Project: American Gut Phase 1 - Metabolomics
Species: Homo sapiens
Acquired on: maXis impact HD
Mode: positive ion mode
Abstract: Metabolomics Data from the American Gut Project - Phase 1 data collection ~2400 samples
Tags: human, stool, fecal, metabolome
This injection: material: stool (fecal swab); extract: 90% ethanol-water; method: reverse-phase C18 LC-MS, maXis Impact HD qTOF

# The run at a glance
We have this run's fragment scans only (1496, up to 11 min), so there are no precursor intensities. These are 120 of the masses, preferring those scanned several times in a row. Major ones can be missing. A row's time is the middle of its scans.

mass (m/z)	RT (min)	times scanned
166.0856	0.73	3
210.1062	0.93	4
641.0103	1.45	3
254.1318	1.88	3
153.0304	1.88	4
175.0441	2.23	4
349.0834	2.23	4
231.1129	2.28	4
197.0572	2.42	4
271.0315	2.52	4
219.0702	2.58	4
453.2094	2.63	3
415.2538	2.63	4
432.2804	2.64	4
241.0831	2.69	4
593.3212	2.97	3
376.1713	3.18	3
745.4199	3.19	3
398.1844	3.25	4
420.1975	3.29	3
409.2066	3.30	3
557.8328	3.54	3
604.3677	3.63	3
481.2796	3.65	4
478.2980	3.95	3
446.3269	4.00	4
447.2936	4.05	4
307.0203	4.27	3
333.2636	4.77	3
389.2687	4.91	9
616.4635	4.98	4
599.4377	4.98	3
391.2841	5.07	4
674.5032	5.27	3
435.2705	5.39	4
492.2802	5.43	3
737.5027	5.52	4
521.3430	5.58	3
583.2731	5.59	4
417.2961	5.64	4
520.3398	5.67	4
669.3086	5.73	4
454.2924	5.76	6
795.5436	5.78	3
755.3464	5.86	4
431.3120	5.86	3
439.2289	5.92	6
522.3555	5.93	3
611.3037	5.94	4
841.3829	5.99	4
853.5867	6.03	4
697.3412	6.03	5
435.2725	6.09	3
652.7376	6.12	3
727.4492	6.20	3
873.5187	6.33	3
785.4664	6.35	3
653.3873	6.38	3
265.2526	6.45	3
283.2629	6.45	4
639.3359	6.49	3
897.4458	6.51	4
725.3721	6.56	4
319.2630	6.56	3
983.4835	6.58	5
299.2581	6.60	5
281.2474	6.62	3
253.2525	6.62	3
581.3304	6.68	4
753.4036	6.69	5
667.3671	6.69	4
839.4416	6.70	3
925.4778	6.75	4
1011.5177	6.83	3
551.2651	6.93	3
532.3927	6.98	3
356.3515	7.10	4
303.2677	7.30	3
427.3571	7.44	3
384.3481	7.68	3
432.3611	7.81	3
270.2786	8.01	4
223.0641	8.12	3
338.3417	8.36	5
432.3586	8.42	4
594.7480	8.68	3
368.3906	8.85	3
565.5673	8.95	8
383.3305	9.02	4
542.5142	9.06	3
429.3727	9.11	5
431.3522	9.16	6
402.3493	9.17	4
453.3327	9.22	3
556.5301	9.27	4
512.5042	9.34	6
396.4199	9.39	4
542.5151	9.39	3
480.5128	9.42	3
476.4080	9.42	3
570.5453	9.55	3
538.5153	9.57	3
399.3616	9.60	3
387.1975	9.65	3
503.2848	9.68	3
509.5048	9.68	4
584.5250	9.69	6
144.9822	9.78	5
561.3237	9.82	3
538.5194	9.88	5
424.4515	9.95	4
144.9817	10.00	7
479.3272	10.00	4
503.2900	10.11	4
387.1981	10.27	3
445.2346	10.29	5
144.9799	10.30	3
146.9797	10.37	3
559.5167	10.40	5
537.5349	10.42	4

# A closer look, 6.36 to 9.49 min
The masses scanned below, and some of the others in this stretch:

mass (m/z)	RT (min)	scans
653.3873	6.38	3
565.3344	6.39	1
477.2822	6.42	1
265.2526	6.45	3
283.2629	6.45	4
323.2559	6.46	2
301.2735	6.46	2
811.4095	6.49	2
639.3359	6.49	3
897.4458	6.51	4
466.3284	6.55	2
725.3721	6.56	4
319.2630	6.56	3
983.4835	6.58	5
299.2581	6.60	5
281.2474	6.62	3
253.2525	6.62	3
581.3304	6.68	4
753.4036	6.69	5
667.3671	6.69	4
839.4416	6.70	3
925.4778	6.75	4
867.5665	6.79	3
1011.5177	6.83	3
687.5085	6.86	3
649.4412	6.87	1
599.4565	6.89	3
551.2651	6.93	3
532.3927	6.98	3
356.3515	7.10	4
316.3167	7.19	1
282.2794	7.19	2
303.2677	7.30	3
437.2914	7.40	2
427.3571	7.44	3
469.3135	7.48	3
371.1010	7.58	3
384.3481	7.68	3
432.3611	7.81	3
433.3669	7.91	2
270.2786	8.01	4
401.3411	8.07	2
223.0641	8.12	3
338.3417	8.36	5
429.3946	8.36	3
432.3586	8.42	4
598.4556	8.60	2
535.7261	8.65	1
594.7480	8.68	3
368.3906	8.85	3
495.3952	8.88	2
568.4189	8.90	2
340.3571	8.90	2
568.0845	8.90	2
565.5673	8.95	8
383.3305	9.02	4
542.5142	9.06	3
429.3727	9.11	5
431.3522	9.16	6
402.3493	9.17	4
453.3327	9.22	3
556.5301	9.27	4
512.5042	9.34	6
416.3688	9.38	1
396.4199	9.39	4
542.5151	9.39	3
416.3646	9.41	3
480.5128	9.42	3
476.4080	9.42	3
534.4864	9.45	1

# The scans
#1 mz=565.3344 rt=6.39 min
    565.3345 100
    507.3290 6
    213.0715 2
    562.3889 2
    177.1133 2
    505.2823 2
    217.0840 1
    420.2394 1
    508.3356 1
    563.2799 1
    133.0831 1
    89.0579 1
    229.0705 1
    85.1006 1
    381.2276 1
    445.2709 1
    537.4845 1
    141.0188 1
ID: Small ions: 141.0188 C6H5O4+, 85.1006 C6H13+. Formula: undetermined. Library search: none.

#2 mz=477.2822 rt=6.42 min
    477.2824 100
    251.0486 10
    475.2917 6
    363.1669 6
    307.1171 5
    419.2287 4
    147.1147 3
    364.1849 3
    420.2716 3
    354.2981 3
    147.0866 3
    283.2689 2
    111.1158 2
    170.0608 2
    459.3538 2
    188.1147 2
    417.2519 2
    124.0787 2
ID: Small ions: 111.1158 C8H15+. Formula: undetermined. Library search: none.

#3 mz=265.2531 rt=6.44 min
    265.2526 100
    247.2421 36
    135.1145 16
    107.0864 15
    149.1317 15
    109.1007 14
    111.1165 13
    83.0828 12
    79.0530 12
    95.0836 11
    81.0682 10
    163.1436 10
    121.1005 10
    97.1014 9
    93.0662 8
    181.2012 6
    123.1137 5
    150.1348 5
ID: The ion is C18H33O+.

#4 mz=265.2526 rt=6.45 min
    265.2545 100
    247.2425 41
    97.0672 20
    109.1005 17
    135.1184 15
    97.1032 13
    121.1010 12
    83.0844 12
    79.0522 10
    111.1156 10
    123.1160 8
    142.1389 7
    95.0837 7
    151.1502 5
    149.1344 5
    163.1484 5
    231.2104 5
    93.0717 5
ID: Precursor loses H2O to 247.2425. Small ions: 163.1484 C12H19+, 123.1160 C9H15+, 121.1010 C9H13+, 109.1005 C8H13+, 83.0844 C6H11+. Formula: undetermined. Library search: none.

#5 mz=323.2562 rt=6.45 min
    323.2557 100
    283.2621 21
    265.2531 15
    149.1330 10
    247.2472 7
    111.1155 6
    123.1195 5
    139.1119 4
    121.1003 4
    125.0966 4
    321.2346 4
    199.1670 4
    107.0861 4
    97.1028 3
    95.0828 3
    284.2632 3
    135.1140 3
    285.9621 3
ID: Ion formula probably C18H36NaO3+.
Fragment ions: 107.0861 C8H11+; 121.1003 C9H13+; 125.0966 C8H13O+; 139.1119 C9H15O+; 149.1330 C11H17+; 265.2531 C18H33O+; 283.2621 C18H35O2+ (loss of HNaO); 323.2557 precursor

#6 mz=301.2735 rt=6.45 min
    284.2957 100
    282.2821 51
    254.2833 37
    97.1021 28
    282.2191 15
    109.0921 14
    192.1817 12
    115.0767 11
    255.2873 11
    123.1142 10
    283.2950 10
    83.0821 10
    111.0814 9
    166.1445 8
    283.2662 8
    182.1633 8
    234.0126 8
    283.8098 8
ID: Ion formula probably C18H37O3+. Much of the strong signal is not assigned to this ion.

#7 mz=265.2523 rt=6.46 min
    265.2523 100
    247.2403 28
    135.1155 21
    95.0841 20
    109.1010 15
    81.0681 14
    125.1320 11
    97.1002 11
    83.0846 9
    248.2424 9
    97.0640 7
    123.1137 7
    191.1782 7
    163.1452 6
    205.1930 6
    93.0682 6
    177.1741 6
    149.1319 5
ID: The ion is C18H33O+. This scan alone may not settle the call.

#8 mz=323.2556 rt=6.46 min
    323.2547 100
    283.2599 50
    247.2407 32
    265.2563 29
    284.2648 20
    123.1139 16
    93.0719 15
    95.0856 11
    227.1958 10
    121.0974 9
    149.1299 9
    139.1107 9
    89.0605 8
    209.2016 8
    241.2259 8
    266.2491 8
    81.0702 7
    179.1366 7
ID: Small ions: 95.0856 C7H11+, 89.0605 C4H9O2+, 81.0702 C6H9+. Formula: undetermined. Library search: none.

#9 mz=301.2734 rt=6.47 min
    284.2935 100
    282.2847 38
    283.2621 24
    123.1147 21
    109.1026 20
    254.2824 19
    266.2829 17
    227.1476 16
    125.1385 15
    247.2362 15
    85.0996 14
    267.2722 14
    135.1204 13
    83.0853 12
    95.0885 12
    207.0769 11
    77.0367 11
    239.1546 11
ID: Ion formula probably C18H37O3+. Much of the strong signal is not assigned to this ion.

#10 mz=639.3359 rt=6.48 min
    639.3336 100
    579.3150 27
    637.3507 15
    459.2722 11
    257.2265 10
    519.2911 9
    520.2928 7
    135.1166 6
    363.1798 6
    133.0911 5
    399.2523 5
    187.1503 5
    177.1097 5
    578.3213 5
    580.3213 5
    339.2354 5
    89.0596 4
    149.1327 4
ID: Ion formula probably C31H52NaO12+. This scan alone may not settle the call.
Fragment ions: 89.0596 C4H9O2+; 135.1166 C10H15+; 149.1327 C11H17+; 257.2265 C19H29+; 339.2354 C16H35O7+; 363.1798 C20H27O6+; 459.2722 C25H40NaO6+; 639.3336 precursor

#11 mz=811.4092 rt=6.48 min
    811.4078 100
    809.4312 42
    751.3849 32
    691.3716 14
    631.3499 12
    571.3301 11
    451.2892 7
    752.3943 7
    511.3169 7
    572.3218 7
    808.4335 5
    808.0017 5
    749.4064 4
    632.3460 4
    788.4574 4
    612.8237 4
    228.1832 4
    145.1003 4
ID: Ion formula probably C41H63O16+. This scan alone may not settle the call.
Fragment ions: 145.1003 C11H13+; 451.2892 C22H43O9+; 571.3301 C26H51O13+; 691.3716 C37H55O12+; 749.4064 C40H61O13+ (loss of CH2O3); 751.3849 C39H59O14+ (loss of C2H4O2); 752.3943 C39H60O14+•; 811.4078 precursor
Ranked candidates for C41H62O16 [M+H]+: CCOCC1C2(C)CCC3C(C)(C(OC(C)=O)C(OC(C)=O)C4(C)C3(O)CC(C)C3OC34C(=O)OC)C2C(OC(C)=O)C(OC(C)=O)C1(COC)C(C)OC(C)=O, p=0.05; CCOCC1(C(C)OC(C)=O)C(OC(C)=O)C(OC(C)=O)C2C(C)(CCC3C2(C)C(OC(C)=O)C(OC(C)=O)C2(C)C3(O)CC(C)C3OC32C(=O)OC)C1COC, p=0.05; other, p=0.90

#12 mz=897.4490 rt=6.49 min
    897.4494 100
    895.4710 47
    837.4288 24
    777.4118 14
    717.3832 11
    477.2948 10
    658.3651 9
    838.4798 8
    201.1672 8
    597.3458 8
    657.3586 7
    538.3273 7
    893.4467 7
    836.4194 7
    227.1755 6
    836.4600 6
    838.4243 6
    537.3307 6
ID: Ion formula probably C43H70NaO18+. This scan alone may not settle the call.

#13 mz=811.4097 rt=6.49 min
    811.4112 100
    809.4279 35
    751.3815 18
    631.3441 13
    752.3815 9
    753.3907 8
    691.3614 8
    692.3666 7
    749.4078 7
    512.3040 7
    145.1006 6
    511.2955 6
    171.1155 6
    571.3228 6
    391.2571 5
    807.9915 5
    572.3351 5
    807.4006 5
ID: Ion formula probably C39H64NaO16+. This scan alone may not settle the call.

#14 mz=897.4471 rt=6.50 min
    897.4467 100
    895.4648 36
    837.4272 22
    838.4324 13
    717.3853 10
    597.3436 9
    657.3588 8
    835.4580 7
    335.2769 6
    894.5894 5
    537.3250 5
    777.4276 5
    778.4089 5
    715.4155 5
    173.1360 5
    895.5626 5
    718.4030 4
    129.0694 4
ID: Ion formula probably C43H70NaO18+. This scan alone may not settle the call.
Fragment ions: 129.0694 C10H9+; 335.2769 C18H39O5+; 657.3588 C35H54NaO10+; 897.4467 precursor

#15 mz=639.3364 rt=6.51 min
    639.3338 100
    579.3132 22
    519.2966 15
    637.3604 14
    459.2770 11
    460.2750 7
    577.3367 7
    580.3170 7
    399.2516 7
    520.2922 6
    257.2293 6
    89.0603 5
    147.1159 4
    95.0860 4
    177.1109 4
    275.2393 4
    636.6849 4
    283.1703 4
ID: Ion formula probably C31H52NaO12+. This scan alone may not settle the call.
Fragment ions: 89.0603 C4H9O2+; 95.0860 C7H11+; 147.1159 C11H15+; 177.1109 C8H17O4+; 283.1703 C19H23O2+; 399.2516 C23H36NaO4+; 459.2770 C20H43O11+; 519.2966 C29H43O8+; 577.3367 C30H50NaO9+ (loss of CH2O3); 579.3132 C29H48NaO10+ (loss of C2H4O2); 639.3338 precursor

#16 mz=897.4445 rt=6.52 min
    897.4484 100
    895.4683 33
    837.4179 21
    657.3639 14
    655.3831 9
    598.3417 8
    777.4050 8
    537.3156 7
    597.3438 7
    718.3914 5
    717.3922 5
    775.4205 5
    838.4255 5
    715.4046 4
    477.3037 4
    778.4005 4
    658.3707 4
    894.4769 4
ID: Ion formula probably C43H70NaO18+. This scan alone may not settle the call.
Fragment ions: 537.3156 C31H46NaO6+; 658.3707 C35H55NaO10+•; 718.3914 C37H59NaO12+•; 778.4005 C37H62O17+•; 837.4179 C41H66NaO16+ (loss of C2H4O2); 838.4255 C41H67NaO16+•; 897.4484 precursor

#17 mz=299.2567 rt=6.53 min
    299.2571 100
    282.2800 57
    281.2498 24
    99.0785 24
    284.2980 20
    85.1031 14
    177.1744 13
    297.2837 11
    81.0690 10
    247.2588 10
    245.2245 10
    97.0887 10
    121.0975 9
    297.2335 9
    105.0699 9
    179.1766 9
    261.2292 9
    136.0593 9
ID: The ion is C18H35O3+. This scan alone may not settle the call. Much of the strong signal is not assigned to this ion.

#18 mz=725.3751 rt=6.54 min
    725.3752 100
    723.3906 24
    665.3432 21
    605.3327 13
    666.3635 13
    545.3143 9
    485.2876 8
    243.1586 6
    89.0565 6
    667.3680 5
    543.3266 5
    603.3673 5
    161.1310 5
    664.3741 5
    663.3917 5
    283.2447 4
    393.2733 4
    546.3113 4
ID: Ion formula probably C35H58NaO14+. This scan alone may not settle the call.

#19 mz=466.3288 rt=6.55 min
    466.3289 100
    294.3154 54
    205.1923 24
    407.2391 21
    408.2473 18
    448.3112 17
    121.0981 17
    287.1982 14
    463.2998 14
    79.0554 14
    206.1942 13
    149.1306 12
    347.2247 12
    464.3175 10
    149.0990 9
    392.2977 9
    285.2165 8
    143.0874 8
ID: Ion formula probably C23H49NO6P+.

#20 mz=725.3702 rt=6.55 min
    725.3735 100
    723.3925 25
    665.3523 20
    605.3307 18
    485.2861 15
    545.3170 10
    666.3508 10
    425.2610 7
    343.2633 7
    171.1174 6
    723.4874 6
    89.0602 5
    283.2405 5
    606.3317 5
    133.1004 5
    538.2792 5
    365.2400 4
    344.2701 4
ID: Ion formula probably C35H58NaO14+. This scan alone may not settle the call.
Fragment ions: 89.0602 C4H9O2+; 133.1004 C10H13+; 171.1174 C13H15+; 343.2633 C23H35O2+; 344.2701 C23H36O2+•; 485.2861 C27H42NaO6+; 538.2792 C28H42O10+•; 545.3170 C24H49O13+; 725.3735 precursor

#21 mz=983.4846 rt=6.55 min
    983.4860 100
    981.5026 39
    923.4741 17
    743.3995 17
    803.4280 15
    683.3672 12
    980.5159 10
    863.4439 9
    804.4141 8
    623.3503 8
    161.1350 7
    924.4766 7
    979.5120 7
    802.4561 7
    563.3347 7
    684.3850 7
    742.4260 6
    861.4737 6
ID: Ion formula probably C47H76NaO20+. This scan alone may not settle the call.

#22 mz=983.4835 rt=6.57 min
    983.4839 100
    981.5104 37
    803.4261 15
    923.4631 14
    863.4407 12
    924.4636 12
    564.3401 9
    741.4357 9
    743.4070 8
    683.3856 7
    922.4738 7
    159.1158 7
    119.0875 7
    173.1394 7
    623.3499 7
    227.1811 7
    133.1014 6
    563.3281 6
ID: Ion formula probably C47H76NaO20+. This scan alone may not settle the call.
Fragment ions: 133.1014 C10H13+; 159.1158 C12H15+; 563.3281 C24H51O14+; 564.3401 C33H49NaO6+•; 623.3499 C26H55O16+; 683.3856 C32H59O15+; 743.4070 C34H63O17+; 924.4636 C45H73NaO18+•; 983.4839 precursor

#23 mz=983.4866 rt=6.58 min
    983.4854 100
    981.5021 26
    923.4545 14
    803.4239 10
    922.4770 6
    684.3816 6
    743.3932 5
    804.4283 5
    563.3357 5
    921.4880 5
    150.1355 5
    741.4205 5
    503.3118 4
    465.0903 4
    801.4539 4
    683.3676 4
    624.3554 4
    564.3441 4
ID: The ion is C47H76NaO20+. This scan alone may not settle the call.
Fragment ions: 683.3676 C28H59O18+; 684.3816 C37H57NaO10+•; 923.4545 C45H72NaO18+ (loss of C2H4O2); 983.4854 precursor

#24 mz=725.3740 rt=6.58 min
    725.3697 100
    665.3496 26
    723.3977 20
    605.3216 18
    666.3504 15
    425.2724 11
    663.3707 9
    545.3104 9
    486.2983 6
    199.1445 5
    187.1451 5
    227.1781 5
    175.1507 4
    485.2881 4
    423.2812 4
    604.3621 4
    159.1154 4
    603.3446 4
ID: Ion formula probably C35H58NaO14+. This scan alone may not settle the call.

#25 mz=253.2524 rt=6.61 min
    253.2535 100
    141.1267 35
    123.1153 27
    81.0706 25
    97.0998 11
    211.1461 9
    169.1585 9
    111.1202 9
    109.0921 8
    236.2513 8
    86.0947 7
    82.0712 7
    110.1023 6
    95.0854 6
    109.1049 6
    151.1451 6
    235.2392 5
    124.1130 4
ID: Small ions: 95.0854 C7H11+, 81.0706 C6H9+. Formula: undetermined. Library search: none.

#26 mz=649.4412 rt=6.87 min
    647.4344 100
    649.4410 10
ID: Ion formula probably C34H67KNaO7+. Another ion of the same compound would help confirm this. Much of the strong signal is not assigned to this ion.

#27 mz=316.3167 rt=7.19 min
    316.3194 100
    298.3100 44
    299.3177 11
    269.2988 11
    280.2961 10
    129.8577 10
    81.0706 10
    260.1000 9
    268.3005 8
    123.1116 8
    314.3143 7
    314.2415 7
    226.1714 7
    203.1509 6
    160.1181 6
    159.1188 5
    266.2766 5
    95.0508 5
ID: Precursor loses 2 H2O to 280.2961. Small ions: 81.0706 C6H9+. Formula: undetermined. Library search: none.

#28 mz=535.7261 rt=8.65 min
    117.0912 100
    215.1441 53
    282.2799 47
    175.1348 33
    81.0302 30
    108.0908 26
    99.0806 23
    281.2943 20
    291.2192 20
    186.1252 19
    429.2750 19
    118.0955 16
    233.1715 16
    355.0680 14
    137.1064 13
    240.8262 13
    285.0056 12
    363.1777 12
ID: Small ions: 137.1064 C8H13N2+, 117.0912 C6H13O2+, 99.0806 C6H11O+. Formula: undetermined. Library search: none.

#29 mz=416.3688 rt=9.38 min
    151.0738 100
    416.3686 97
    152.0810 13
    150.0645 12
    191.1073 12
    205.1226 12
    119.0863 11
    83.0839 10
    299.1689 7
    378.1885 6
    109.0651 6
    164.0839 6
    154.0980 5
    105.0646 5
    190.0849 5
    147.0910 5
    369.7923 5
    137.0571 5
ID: Small ions: 152.0810 C7H10N3O+, 119.0863 C9H11+, 109.0651 C7H9O+. Formula: undetermined. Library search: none.

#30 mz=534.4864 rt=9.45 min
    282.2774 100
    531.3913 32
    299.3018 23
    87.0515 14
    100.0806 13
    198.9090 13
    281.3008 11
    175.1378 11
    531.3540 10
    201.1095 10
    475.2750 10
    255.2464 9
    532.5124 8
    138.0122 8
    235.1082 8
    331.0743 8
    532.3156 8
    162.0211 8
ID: The ion is C32H65NNaO3+. Another ion of the same compound would help confirm this.

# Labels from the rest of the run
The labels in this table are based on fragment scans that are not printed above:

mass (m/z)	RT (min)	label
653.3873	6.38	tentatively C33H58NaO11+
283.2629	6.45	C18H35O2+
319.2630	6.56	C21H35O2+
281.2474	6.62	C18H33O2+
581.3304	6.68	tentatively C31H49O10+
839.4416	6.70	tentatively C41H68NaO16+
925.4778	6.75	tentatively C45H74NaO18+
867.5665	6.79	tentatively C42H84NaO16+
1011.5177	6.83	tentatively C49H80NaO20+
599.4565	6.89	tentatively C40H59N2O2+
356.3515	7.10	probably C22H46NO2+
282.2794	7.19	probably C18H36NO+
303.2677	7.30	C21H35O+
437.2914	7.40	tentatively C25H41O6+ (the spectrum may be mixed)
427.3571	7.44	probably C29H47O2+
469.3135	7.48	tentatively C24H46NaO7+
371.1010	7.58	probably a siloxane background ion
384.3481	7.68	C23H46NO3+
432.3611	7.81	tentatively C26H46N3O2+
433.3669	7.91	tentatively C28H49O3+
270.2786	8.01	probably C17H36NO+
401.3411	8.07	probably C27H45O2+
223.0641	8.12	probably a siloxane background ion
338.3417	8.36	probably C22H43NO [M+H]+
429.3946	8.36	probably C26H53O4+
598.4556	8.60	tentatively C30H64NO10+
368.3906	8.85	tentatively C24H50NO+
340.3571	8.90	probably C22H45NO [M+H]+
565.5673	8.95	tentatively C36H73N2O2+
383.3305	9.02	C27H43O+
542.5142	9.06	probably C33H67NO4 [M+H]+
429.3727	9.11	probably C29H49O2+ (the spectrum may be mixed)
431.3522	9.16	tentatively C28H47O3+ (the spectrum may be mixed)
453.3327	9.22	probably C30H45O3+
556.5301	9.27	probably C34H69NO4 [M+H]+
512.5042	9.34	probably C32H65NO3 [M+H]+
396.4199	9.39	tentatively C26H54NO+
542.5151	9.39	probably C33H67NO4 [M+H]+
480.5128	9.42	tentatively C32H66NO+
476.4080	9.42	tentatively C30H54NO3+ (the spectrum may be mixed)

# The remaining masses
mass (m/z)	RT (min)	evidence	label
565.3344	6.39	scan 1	not assigned
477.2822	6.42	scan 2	not assigned
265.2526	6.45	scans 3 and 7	probably C18H33O+
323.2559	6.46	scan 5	tentatively C18H36NaO3+
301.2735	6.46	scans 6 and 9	tentatively C18H37O3+ (the spectrum may be mixed)
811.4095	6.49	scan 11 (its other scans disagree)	tentatively C41H63O16+
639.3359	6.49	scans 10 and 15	tentatively C31H52NaO12+
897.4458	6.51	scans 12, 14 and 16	tentatively C43H70NaO18+
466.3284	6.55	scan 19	tentatively C23H49NO6P+
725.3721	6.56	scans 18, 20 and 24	tentatively C35H58NaO14+
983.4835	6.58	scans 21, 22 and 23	tentatively C47H76NaO20+
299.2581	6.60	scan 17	probably C18H35O3+ (the spectrum may be mixed)
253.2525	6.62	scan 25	not assigned
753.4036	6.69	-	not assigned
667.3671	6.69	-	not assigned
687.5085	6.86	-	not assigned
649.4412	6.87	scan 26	tentatively C34H67KNaO7+ (the spectrum may be mixed)
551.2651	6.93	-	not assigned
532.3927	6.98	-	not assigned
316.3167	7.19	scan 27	not assigned
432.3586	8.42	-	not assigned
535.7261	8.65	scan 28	not assigned
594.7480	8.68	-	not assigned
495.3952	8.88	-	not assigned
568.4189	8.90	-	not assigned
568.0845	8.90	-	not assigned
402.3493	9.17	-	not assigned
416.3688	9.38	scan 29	not assigned
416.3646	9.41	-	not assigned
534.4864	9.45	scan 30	probably C32H65NNaO3+